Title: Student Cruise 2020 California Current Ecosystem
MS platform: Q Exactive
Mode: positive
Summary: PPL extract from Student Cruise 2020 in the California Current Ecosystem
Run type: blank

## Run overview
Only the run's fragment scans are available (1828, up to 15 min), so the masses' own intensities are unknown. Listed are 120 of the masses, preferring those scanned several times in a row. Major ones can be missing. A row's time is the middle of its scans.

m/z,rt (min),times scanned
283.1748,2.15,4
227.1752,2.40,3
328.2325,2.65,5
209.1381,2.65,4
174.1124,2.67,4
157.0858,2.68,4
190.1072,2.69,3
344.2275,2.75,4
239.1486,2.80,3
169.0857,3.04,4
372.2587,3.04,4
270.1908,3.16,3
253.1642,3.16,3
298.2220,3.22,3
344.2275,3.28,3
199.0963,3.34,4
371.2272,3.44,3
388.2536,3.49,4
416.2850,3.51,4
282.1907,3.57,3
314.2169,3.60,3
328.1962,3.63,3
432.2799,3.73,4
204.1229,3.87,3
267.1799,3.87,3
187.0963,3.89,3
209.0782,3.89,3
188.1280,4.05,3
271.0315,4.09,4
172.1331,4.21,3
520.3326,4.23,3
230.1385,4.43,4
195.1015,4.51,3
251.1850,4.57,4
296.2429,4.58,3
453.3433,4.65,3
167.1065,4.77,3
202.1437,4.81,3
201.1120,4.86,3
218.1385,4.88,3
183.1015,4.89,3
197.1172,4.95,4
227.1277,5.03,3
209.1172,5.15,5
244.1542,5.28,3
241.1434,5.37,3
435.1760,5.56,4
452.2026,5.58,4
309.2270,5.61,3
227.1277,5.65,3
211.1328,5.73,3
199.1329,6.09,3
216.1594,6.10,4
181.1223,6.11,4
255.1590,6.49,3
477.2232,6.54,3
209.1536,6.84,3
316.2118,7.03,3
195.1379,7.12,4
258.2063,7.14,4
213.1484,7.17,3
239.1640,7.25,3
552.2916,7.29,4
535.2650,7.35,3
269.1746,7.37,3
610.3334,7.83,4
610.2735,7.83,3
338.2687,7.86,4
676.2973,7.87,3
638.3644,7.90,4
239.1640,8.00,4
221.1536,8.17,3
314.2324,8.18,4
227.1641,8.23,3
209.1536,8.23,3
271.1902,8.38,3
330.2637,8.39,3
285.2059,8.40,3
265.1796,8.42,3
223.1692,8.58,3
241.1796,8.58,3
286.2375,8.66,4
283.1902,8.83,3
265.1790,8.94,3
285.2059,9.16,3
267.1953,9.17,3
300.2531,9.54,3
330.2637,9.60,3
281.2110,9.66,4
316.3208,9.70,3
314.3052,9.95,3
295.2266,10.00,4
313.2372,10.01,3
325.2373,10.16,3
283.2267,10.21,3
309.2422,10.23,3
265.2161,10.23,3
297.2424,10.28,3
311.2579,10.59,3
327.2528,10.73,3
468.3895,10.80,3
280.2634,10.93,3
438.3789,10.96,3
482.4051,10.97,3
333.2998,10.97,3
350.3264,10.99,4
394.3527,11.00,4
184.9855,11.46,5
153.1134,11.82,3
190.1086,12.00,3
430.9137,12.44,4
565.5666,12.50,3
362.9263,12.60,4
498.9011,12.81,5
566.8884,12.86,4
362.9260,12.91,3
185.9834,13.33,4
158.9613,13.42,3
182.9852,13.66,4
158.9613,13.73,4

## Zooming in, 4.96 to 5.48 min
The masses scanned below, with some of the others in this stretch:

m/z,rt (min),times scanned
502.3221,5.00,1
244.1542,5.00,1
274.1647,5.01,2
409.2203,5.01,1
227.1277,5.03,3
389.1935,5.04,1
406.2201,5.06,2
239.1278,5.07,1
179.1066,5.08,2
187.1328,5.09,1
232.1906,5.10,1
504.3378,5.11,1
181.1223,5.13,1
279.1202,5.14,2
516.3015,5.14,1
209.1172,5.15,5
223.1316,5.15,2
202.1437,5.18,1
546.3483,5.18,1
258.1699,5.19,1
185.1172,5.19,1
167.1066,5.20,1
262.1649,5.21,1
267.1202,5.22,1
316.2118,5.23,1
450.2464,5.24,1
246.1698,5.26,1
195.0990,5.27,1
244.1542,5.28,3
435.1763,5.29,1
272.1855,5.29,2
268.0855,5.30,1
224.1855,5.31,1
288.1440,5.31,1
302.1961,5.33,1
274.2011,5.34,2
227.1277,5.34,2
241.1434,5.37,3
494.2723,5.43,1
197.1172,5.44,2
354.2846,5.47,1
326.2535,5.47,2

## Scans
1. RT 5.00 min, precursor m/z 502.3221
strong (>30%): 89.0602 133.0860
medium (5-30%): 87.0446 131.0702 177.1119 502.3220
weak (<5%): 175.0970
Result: Composition C22H48NO11+; not identified further.
Assigned peaks:
- 87.0446: C4H7O2+
- 89.0602: C4H9O2+
- 131.0702: C6H11O3+
- 133.0860: C6H13O3+
- 177.1119: C8H17O4+
- 502.3220: C22H48NO11+ (precursor)
Candidates, with the chance of each:
- 14% NCCOCCOCCOCCOCCOCCOCCOCCOCCOCCOCCO as [M+H]+
- 14% C=COCCOCCOCCOCCOCCOCCOCCOCCOCCOCCO as [M+NH4]+
- 6% 1,4,7,10,13,16,19,22,25,28,31-undecaoxacyclotritriacontane, C1COCCOCCOCCOCCOCCOCCOCCOCCOCCOCCO1 as [M+NH4]+
- 3% CC(C)(C)OC(=O)COCCOCCOCCOCCOCCOCCOCCOCCO as [M+NH4]+
- 63% something else

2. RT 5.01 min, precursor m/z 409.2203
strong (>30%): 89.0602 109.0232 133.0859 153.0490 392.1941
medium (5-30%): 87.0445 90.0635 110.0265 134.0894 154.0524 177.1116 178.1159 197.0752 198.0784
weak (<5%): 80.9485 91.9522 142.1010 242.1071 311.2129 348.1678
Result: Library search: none. No formula scored well. Precursor loses NH3 to 392.1941. By mass alone: 133.0859 C6H13O3+, 89.0602 C4H9O2+, 87.0445 C4H7O2+. Possible markers: 133.0859 (polyethylene glycol unit), 89.0602 (polyethylene glycol unit).

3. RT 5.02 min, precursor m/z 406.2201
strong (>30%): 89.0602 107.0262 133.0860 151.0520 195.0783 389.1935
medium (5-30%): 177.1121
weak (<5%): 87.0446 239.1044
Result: [M+NH4]+ of C16H33ClO8; best candidate, uncertain: OCCOCCOCCOCCOCCOCCOCCOCCCl.
Assigned peaks:
- 89.0602: C4H9O2+
- 107.0262: C4H8ClO+
- 133.0860: C6H13O3+
- 151.0520: C6H12ClO2+
- 177.1121: C8H17O4+
- 195.0783: C8H16ClO3+
- 389.1935: C16H34ClO8+ (loss of NH3)
Candidates for C16H33ClO8 [M+NH4]+, with the chance of each:
- 68% OCCOCCOCCOCCOCCOCCOCCOCCCl
- 32% something else

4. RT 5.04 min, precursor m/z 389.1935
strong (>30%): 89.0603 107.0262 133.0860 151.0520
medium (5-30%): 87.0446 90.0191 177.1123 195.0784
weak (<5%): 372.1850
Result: Elutes with scan 3, and the two masses fit one molecule, C16H33ClO8, as [M+NH4]+ there and [M+H]+ here. The ion is then C16H34ClO8+.
Assigned peaks:
- 87.0446: C4H7O2+
- 89.0603: C4H9O2+
- 107.0262: C4H8ClO+
- 133.0860: C6H13O3+
- 151.0520: C6H12ClO2+
- 177.1123: C8H17O4+
- 195.0784: C8H16ClO3+

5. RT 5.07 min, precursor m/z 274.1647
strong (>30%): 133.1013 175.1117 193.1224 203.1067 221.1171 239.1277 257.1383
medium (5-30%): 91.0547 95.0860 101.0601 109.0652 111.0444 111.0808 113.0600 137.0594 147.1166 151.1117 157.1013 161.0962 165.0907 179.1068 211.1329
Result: Likely formula C13H20O5 ([M+NH4]+, ion C13H24NO5+).
Assigned peaks:
- 91.0547: C7H7+
- 95.0860: C7H11+
- 101.0601: C5H9O2+
- 109.0652: C7H9O+
- 111.0444: C6H7O2+
- 111.0808: C7H11O+
- 113.0600: C6H9O2+
- 133.1013: C10H13+
- 137.0594: C8H9O2+
- 147.1166: C11H15+
- 151.1117: C10H15O+
- 157.1013: C12H13+
- 161.0962: C11H13O+
- 165.0907: C10H13O2+
- 175.1117: C12H15O+
- 179.1068: C11H15O2+
- 193.1224: C12H17O2+
- 203.1067: C13H15O2+
- 211.1329: C12H19O3+ (loss of CH5NO2)
- 221.1171: C13H17O3+ (loss of 2 H2O + NH3)
- 239.1277: C13H19O4+ (loss of H2O + NH3)
- 257.1383: C13H21O5+ (loss of NH3)
Candidates for C13H20O5 [M+NH4]+, with the chance of each:
- 37% CC1CC(C)(C2OC(=O)C(C)C(O)C2C)OC1=O
- 8% CC(=O)C1(C)CC2(O)CC(C)(C(C)=O)OC2(C)O1
- 55% something else

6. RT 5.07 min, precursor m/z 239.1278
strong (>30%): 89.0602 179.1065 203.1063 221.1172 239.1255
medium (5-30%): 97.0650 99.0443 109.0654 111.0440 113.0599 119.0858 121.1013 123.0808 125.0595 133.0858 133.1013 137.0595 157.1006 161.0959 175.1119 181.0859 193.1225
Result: Appears at about the same time as scan 5, and together they fit one molecule, C13H20O5, as [M+NH4]+ there and [M+H-H2O]+ here. Going by this scan only: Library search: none. No formula scored well. Precursor loses H2O to 221.1172, 2 H2O to 203.1063, C2H4O2 to 179.1065, CH2O2 + H2O to 175.1119. By mass alone: 133.1013 C10H13+, 133.0858 C6H13O3+, 123.0808 C8H11O+, 119.0858 C9H11+, 113.0599 C6H9O2+, 111.0440 C6H7O2+, 109.0654 C7H9O+, 99.0443 C5H7O2+, 97.0650 C6H9O+, 89.0602 C4H9O2+. Possible markers: 133.0858 (polyethylene glycol unit), 89.0602 (polyethylene glycol unit).

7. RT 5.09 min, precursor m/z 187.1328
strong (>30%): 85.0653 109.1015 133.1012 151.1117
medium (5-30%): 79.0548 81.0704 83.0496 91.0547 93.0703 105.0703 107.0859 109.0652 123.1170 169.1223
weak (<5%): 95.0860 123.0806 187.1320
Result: Composition C10H19O3+; not identified further.
Assigned peaks:
- 79.0548: C6H7+
- 81.0704: C6H9+
- 83.0496: C5H7O+
- 85.0653: C5H9O+
- 91.0547: C7H7+
- 93.0703: C7H9+
- 105.0703: C8H9+
- 107.0859: C8H11+
- 109.0652: C7H9O+
- 109.1015: C8H13+ (loss of C2H6O3)
- 123.1170: C9H15+ (loss of CH2O2 + H2O)
- 133.1012: C10H13+ (loss of 3 H2O)
- 151.1117: C10H15O+ (loss of 2 H2O)
- 169.1223: C10H17O2+ (loss of H2O)
- 187.1320: C10H19O3+ (precursor)

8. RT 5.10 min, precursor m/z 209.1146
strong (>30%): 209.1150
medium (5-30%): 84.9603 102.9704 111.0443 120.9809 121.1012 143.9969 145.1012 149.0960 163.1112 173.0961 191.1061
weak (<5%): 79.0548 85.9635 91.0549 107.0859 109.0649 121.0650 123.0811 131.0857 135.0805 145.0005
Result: Tentative composition C10H18NaO3+.

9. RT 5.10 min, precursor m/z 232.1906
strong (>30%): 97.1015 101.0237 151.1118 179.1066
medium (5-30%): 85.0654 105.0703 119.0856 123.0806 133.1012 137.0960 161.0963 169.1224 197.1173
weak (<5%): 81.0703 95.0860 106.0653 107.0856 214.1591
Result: Likely formula C12H22O3 ([M+NH4]+, ion C12H26NO3+).
Assigned peaks:
- 85.0654: C5H9O+
- 95.0860: C7H11+
- 97.1015: C7H13+
- 101.0237: C4H5O3+
- 105.0703: C8H9+
- 119.0856: C9H11+
- 123.0806: C8H11O+
- 133.1012: C10H13+
- 137.0960: C9H13O+
- 151.1118: C10H15O+
- 169.1224: C10H17O2+

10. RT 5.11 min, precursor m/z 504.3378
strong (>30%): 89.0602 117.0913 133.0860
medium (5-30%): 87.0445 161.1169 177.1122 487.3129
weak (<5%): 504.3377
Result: [M+NH4]+ of C22H46O11; best candidate, uncertain: CCOCCOCCOCCOCCOCCOCCOCCOCCOCCOCCO.
Assigned peaks:
- 87.0445: C4H7O2+
- 89.0602: C4H9O2+
- 117.0913: C6H13O2+
- 133.0860: C6H13O3+
- 161.1169: C8H17O3+
- 177.1122: C8H17O4+
- 487.3129: C22H47O11+ (loss of NH3)
- 504.3377: C22H50NO11+ (precursor)
Candidates for C22H46O11 [M+NH4]+, with the chance of each:
- 61% CCOCCOCCOCCOCCOCCOCCOCCOCCOCCOCCO
- 39% something else

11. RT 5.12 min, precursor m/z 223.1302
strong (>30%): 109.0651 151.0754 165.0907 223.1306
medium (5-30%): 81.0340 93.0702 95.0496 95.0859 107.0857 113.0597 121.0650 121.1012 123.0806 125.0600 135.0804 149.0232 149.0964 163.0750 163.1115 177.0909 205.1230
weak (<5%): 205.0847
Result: Likely formula C11H20O3 ([M+Na]+, ion C11H20NaO3+).
Assigned peaks:
- 81.0340: C5H5O+
- 93.0702: C7H9+
- 95.0496: C6H7O+
- 95.0859: C7H11+
- 107.0857: C8H11+
- 109.0651: C7H9O+
- 113.0597: C6H9O2+
- 121.0650: C8H9O+
- 123.0806: C8H11O+
- 125.0600: C7H9O2+
- 135.0804: C9H11O+
- 149.0964: C10H13O+
- 163.1115: C11H15O+
- 223.1306: C11H20NaO3+ (precursor)

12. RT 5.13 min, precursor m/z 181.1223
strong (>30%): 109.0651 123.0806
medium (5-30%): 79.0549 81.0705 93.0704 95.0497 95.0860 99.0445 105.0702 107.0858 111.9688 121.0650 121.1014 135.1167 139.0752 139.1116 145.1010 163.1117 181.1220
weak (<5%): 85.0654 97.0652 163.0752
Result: Composition C11H17O2+; not identified further.
Assigned peaks:
- 79.0549: C6H7+
- 81.0705: C6H9+
- 85.0654: C5H9O+ (loss of C6H8O)
- 93.0704: C7H9+ (loss of C4H8O2)
- 95.0497: C6H7O+ (loss of C5H10O)
- 95.0860: C7H11+ (loss of C4H6O2)
- 97.0652: C6H9O+ (loss of C5H8O)
- 99.0445: C5H7O2+ (loss of C6H10)
- 105.0702: C8H9+ (loss of C3H8O2)
- 107.0858: C8H11+ (loss of C3H6O2)
- 109.0651: C7H9O+ (loss of C4H8O)
- 121.0650: C8H9O+ (loss of C3H8O)
- 123.0806: C8H11O+ (loss of C3H6O)
- 135.1167: C10H15+ (loss of CH2O2)
- 139.0752: C8H11O2+ (loss of C3H6)
- 139.1116: C9H15O+ (loss of C2H2O)
- 145.1010: C11H13+ (loss of 2 H2O)
- 163.1117: C11H15O+ (loss of H2O)
- 181.1220: C11H17O2+ (precursor)

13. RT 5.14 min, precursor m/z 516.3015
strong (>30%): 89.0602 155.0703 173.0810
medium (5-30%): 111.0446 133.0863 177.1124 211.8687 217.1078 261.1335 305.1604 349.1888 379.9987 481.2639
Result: Likely formula C22H42O12 ([M+NH4]+, ion C22H46NO12+).
Assigned peaks:
- 89.0602: C4H9O2+
- 111.0446: C6H7O2+
- 133.0863: C6H13O3+
- 155.0703: C8H11O3+
- 173.0810: C8H13O4+
- 177.1124: C8H17O4+
- 217.1078: C10H17O5+
- 261.1335: C12H21O6+

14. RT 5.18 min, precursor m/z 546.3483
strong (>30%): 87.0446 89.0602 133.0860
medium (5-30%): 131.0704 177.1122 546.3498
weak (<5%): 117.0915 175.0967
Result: Likely formula C24H48O12 ([M+NH4]+, ion C24H52NO12+). Class: Organooxygen compounds.
Assigned peaks:
- 87.0446: C4H7O2+
- 89.0602: C4H9O2+
- 131.0704: C6H11O3+
- 133.0860: C6H13O3+
- 175.0967: C8H15O4+
- 177.1122: C8H17O4+
- 546.3498: C24H52NO12+ (precursor)
Candidates, with the chance of each:
- 32% C=COCCOCCOCCOCCOCCOCCOCCOCCOCCOCCOCCO as [M+NH4]+
- 7% C1COCCOCCOCCOCCOCCOCCOCCOCCOCCOCCOCCO1 as [M+NH4]+
- 5% NCCOCCOCCOCCOCCOCCOCCOCCOCCOCCOCCOCCO as [M+H]+
- 3% C=CCOCC(O)COCCOCCOCCOCCOCCOCCOCCOCCOCCO as [M+NH4]+ (in silico)
- 53% something else

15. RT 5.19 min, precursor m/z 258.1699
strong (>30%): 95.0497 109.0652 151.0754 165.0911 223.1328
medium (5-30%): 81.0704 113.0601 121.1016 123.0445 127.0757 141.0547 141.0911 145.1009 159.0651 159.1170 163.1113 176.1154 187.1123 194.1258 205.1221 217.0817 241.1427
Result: Likely formula C13H20O4 ([M+NH4]+, ion C13H24NO4+).
Assigned peaks:
- 81.0704: C6H9+
- 95.0497: C6H7O+
- 109.0652: C7H9O+
- 113.0601: C6H9O2+
- 123.0445: C7H7O2+
- 127.0757: C7H11O2+
- 141.0547: C7H9O3+
- 141.0911: C8H13O2+
- 145.1009: C11H13+
- 159.0651: C7H11O4+ (loss of C6H13N)
- 159.1170: C12H15+
- 163.1113: C11H15O+
- 165.0911: C10H13O2+
- 187.1123: C13H15O+
- 205.1221: C13H17O2+ (loss of 2 H2O + NH3)
- 223.1328: C13H19O3+ (loss of H2O + NH3)

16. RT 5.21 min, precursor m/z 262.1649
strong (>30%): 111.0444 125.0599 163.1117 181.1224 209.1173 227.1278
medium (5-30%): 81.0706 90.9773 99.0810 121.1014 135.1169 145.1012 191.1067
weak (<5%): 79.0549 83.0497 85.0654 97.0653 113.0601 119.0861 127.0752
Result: Likely formula C12H20O5 ([M+NH4]+, ion C12H24NO5+).
Assigned peaks:
- 81.0706: C6H9+
- 85.0654: C5H9O+
- 99.0810: C6H11O+
- 111.0444: C6H7O2+
- 125.0599: C7H9O2+
- 127.0752: C7H11O2+
- 135.1169: C10H15+
- 145.1012: C11H13+
- 163.1117: C11H15O+
- 181.1224: C11H17O2+
- 191.1067: C12H15O2+
- 209.1173: C12H17O3+ (loss of 2 H2O + NH3)
- 227.1278: C12H19O4+ (loss of H2O + NH3)

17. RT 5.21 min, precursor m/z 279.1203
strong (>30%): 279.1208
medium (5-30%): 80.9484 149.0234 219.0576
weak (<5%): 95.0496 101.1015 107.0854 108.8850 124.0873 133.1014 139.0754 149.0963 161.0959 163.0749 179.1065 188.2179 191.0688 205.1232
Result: Likely formula C13H20O5 ([M+Na]+, ion C13H20NaO5+). This ion alone may not settle the call.
Assigned peaks:
- 95.0496: C6H7O+
- 107.0854: C8H11+
- 133.1014: C10H13+
- 139.0754: C8H11O2+
- 149.0234: C8H5O3+
- 149.0963: C10H13O+
- 161.0959: C11H13O+
- 163.0749: C10H11O2+
- 179.1065: C11H15O2+
- 191.0688: C9H12NaO3+ (loss of C4H8O2)
- 205.1232: C13H17O2+
- 279.1208: C13H20NaO5+ (precursor)

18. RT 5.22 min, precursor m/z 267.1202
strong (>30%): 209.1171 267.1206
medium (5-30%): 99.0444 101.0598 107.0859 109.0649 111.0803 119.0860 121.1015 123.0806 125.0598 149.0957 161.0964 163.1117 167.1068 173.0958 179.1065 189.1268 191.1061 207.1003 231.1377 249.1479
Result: Comes out with scan 16, and together they fit one molecule, C12H20O5, as [M+NH4]+ there and [M+Na]+ here. So this ion is probably C12H20NaO5+.
Assigned peaks:
- 99.0444: C5H7O2+
- 101.0598: C5H9O2+
- 107.0859: C8H11+
- 109.0649: C7H9O+
- 111.0803: C7H11O+
- 119.0860: C9H11+
- 123.0806: C8H11O+
- 125.0598: C7H9O2+
- 149.0957: C10H13O+
- 161.0964: C11H13O+
- 163.1117: C11H15O+
- 167.1068: C10H15O2+
- 173.0958: C12H13O+
- 179.1065: C11H15O2+
- 207.1003: C10H16NaO3+ (loss of C2H4O2)
- 209.1171: C12H17O3+
- 267.1206: C12H20NaO5+ (precursor)

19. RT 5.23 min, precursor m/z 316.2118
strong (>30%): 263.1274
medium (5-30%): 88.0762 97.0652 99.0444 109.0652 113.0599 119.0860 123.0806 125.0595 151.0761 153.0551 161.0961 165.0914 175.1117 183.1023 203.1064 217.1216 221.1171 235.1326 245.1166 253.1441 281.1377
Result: Tentative composition C16H30NO5+. The call may need more than this one scan. Much of the strong signal is not assigned to this ion.

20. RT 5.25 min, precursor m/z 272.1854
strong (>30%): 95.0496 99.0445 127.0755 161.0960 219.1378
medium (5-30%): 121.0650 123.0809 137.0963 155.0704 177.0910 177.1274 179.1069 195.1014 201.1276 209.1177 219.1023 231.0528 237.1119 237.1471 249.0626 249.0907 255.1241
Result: Likely formula C14H22O4 ([M+NH4]+, ion C14H26NO4+).
Assigned peaks:
- 95.0496: C6H7O+
- 99.0445: C5H7O2+
- 121.0650: C8H9O+
- 123.0809: C8H11O+
- 127.0755: C7H11O2+
- 137.0963: C9H13O+
- 155.0704: C8H11O3+
- 161.0960: C11H13O+
- 177.0910: C11H13O2+
- 177.1274: C12H17O+
- 179.1069: C11H15O2+
- 195.1014: C11H15O3+
- 201.1276: C14H17O+
- 209.1177: C12H17O3+
- 219.1378: C14H19O2+ (loss of 2 H2O + NH3)

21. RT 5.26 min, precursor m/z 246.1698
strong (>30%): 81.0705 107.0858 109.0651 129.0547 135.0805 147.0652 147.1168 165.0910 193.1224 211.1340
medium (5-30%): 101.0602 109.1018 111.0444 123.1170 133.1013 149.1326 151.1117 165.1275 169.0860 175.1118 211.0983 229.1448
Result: Composition C12H24NO4+; not identified further.
Assigned peaks:
- 81.0705: C6H9+
- 101.0602: C5H9O2+
- 107.0858: C8H11+
- 109.0651: C7H9O+
- 109.1018: C8H13+
- 111.0444: C6H7O2+
- 123.1170: C9H15+
- 129.0547: C6H9O3+
- 133.1013: C10H13+
- 135.0805: C9H11O+
- 147.0652: C6H11O4+ (loss of C6H13N)
- 147.1168: C11H15+
- 149.1326: C11H17+
- 151.1117: C10H15O+
- 165.0910: C10H13O2+
- 165.1275: C11H17O+
- 169.0860: C9H13O3+
- 175.1118: C12H15O+
- 193.1224: C12H17O2+ (loss of 2 H2O + NH3)
- 211.1340: C12H19O3+ (loss of H2O + NH3)
- 229.1448: C12H21O4+ (loss of NH3)

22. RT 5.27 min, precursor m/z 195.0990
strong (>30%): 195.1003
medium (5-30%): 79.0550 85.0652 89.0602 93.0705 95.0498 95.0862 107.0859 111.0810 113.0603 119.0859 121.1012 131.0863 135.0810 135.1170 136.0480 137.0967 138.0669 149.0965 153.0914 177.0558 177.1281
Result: Tentative composition C9H16NaO3+. The call may need more than this one scan.
Assigned peaks:
- 79.0550: C6H7+
- 85.0652: C5H9O+
- 89.0602: C4H9O2+
- 93.0705: C7H9+
- 95.0498: C6H7O+
- 95.0862: C7H11+
- 107.0859: C8H11+
- 111.0810: C7H11O+ (loss of C2H5NaO2)
- 113.0603: C6H9O2+ (loss of C3H7NaO)
- 119.0859: C9H11+
- 135.0810: C9H11O+
- 137.0967: C9H13O+
- 153.0914: C9H13O2+
- 195.1003: C9H16NaO3+ (precursor)

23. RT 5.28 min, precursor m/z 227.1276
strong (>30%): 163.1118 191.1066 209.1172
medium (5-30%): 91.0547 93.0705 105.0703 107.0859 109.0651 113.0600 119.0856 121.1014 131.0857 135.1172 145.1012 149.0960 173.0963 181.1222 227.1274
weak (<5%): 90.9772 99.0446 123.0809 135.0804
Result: Composition C12H19O4+; not identified further.
Assigned peaks:
- 91.0547: C7H7+
- 93.0705: C7H9+
- 99.0446: C5H7O2+
- 105.0703: C8H9+
- 107.0859: C8H11+
- 109.0651: C7H9O+
- 113.0600: C6H9O2+
- 119.0856: C9H11+
- 123.0809: C8H11O+
- 131.0857: C10H11+
- 135.0804: C9H11O+ (loss of C3H8O3)
- 135.1172: C10H15+ (loss of C2H4O4)
- 145.1012: C11H13+
- 149.0960: C10H13O+ (loss of C2H6O3)
- 163.1118: C11H15O+ (loss of CH2O2 + H2O)
- 173.0963: C12H13O+ (loss of 3 H2O)
- 181.1222: C11H17O2+ (loss of CH2O2)
- 191.1066: C12H15O2+ (loss of 2 H2O)
- 209.1172: C12H17O3+ (loss of H2O)
- 227.1274: C12H19O4+ (precursor)

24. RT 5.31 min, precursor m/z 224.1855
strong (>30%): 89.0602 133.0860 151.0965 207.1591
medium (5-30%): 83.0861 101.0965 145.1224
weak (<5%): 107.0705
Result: Best structure, with high confidence: Triethylene glycol monobutyl ether, CCCCOCCOCCOCCO (C10H22O4, [M+NH4]+). Class: Organooxygen compounds.
Assigned peaks:
- 83.0861: C6H11+
- 89.0602: C4H9O2+ (*CCOCCO)
- 101.0965: C6H13O+ (*CCOCCCC)
- 145.1224: C8H17O2+ (*CCOCCOCCCC)
- 151.0965: C6H15O4+ (*OCCOCCOCCO)
- 207.1591: C10H23O4+ (loss of NH3)
Candidates for C10H22O4 [M+NH4]+, with the chance of each:
- 96% Triethylene glycol monobutyl ether, CCCCOCCOCCOCCO
- 4% something else

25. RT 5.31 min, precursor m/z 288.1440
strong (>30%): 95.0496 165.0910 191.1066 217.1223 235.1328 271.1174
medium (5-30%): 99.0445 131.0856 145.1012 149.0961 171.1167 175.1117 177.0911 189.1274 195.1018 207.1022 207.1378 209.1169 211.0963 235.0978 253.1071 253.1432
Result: Likely formula C13H18O6 ([M+NH4]+, ion C13H22NO6+).
Assigned peaks:
- 95.0496: C6H7O+
- 99.0445: C5H7O2+
- 131.0856: C10H11+
- 145.1012: C11H13+
- 149.0961: C10H13O+
- 165.0910: C10H13O2+
- 175.1117: C12H15O+
- 177.0911: C11H13O2+
- 191.1066: C12H15O2+
- 195.1018: C11H15O3+ (loss of C2H7NO3)
- 207.1022: C12H15O3+
- 209.1169: C12H17O3+ (loss of CH5NO3)
- 211.0963: C11H15O4+ (loss of C2H7NO2)
- 235.0978: C13H15O4+ (loss of 2 H2O + NH3)
- 253.1071: C13H17O5+ (loss of H2O + NH3)
- 271.1174: C13H19O6+ (loss of NH3)

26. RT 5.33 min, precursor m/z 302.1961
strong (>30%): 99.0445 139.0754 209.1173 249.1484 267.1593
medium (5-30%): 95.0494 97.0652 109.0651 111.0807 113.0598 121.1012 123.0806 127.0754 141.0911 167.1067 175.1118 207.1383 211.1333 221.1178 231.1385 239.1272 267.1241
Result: Likely formula C15H24O5 ([M+NH4]+, ion C15H28NO5+).
Assigned peaks:
- 95.0494: C6H7O+
- 97.0652: C6H9O+
- 99.0445: C5H7O2+
- 109.0651: C7H9O+
- 111.0807: C7H11O+
- 113.0598: C6H9O2+
- 123.0806: C8H11O+
- 127.0754: C7H11O2+
- 139.0754: C8H11O2+
- 141.0911: C8H13O2+
- 167.1067: C10H15O2+
- 175.1118: C12H15O+
- 207.1383: C13H19O2+
- 209.1173: C12H17O3+
- 211.1333: C12H19O3+ (loss of C3H9NO2)
- 221.1178: C13H17O3+
- 231.1385: C15H19O2+
- 249.1484: C15H21O3+ (loss of 2 H2O + NH3)
- 267.1593: C15H23O4+ (loss of H2O + NH3)

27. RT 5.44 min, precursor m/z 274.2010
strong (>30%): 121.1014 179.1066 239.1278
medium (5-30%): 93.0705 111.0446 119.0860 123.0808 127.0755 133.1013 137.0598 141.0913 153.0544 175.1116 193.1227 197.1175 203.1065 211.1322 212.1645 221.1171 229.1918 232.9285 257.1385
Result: Composition C14H28NO4+; not identified further. Much of the strong signal is not assigned to this ion.

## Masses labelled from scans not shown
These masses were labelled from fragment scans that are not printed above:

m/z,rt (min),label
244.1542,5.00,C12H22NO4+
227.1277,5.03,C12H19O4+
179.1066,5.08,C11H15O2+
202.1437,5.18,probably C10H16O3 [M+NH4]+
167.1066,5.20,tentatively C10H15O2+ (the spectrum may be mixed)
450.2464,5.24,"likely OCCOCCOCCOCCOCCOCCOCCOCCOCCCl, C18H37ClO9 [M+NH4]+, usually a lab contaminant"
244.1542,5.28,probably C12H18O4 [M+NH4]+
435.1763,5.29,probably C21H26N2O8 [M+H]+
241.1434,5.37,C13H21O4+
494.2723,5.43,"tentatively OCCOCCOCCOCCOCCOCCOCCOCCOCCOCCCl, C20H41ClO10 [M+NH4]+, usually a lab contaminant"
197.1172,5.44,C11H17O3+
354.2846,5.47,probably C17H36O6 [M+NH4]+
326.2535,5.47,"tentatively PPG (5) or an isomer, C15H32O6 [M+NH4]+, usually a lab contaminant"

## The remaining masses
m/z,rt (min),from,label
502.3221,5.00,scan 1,"C22H48NO11+, in a PEG-type series, so probably a contaminant"
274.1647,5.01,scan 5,probably C13H20O5 [M+NH4]+
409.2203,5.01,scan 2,unlabelled
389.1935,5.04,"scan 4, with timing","probably [M+H]+ of the molecule that gives 406.2201 (tentatively OCCOCCOCCOCCOCCOCCOCCOCCCl), usually a lab contaminant"
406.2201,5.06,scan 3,"tentatively OCCOCCOCCOCCOCCOCCOCCOCCCl, C16H33ClO8 [M+NH4]+, usually a lab contaminant"
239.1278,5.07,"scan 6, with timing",probably [M+H-H2O]+ of the molecule that gives 274.1647 (C13H20O5)
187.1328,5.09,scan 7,C10H19O3+
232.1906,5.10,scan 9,probably C12H22O3 [M+NH4]+
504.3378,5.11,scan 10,"tentatively CCOCCOCCOCCOCCOCCOCCOCCOCCOCCOCCO, C22H46O11 [M+NH4]+, usually a lab contaminant"
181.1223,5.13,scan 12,C11H17O2+
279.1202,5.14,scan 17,probably C13H20O5 [M+Na]+
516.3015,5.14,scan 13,probably C22H42O12 [M+NH4]+
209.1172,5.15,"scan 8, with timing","tentatively C10H18NaO3+, though it may just be [M+H-2H2O]+ of the molecule that gives 262.1649 (C12H20O5)"
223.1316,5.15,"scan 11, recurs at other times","probably C11H20O3 [M+Na]+ (perhaps background, or a peak's tail)"
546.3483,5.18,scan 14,"probably C24H48O12 [M+NH4]+, in a PEG-type series, so probably a contaminant"
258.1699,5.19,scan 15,probably C13H20O4 [M+NH4]+
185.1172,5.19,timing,probably [M+H]+ of the molecule that gives 202.1437 (C10H16O3)
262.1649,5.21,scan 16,probably C12H20O5 [M+NH4]+
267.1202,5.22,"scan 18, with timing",probably [M+Na]+ of the molecule that gives 262.1649 (C12H20O5)
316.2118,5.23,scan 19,tentatively C16H30NO5+ (the spectrum may be mixed)
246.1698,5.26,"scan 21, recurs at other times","C12H24NO4+ (perhaps background, or a peak's tail)"
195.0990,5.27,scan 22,tentatively C9H16NaO3+
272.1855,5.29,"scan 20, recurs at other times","probably C14H22O4 [M+NH4]+ (perhaps background, or a peak's tail)"
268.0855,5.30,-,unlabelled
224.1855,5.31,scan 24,"Triethylene glycol monobutyl ether, C10H22O4 [M+NH4]+, usually a lab contaminant"
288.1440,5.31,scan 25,probably C13H18O6 [M+NH4]+
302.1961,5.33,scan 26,probably C15H24O5 [M+NH4]+
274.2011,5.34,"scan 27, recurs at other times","probably C14H28NO4+ (the spectrum may be mixed) (perhaps background, or a peak's tail)"
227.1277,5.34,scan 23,C12H19O4+

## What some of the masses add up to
- At 5.01 min, 2 masses probably come from one molecule, C13H20O5: 274.1647 [M+NH4]+ and 239.1278 [M+H-H2O]+.
- At 5.06 min, 2 masses probably come from one molecule, tentatively OCCOCCOCCOCCOCCOCCOCCOCCCl (C16H33ClO8), usually a lab contaminant: 406.2201 [M+NH4]+ and 389.1935 [M+H]+.
- At 5.18 min, 2 masses probably come from one molecule, C10H16O3: 202.1437 [M+NH4]+ and 185.1172 [M+H]+.
- At 5.21 min, 2 masses probably come from one molecule, C12H20O5: 262.1649 [M+NH4]+ and 267.1202 [M+Na]+.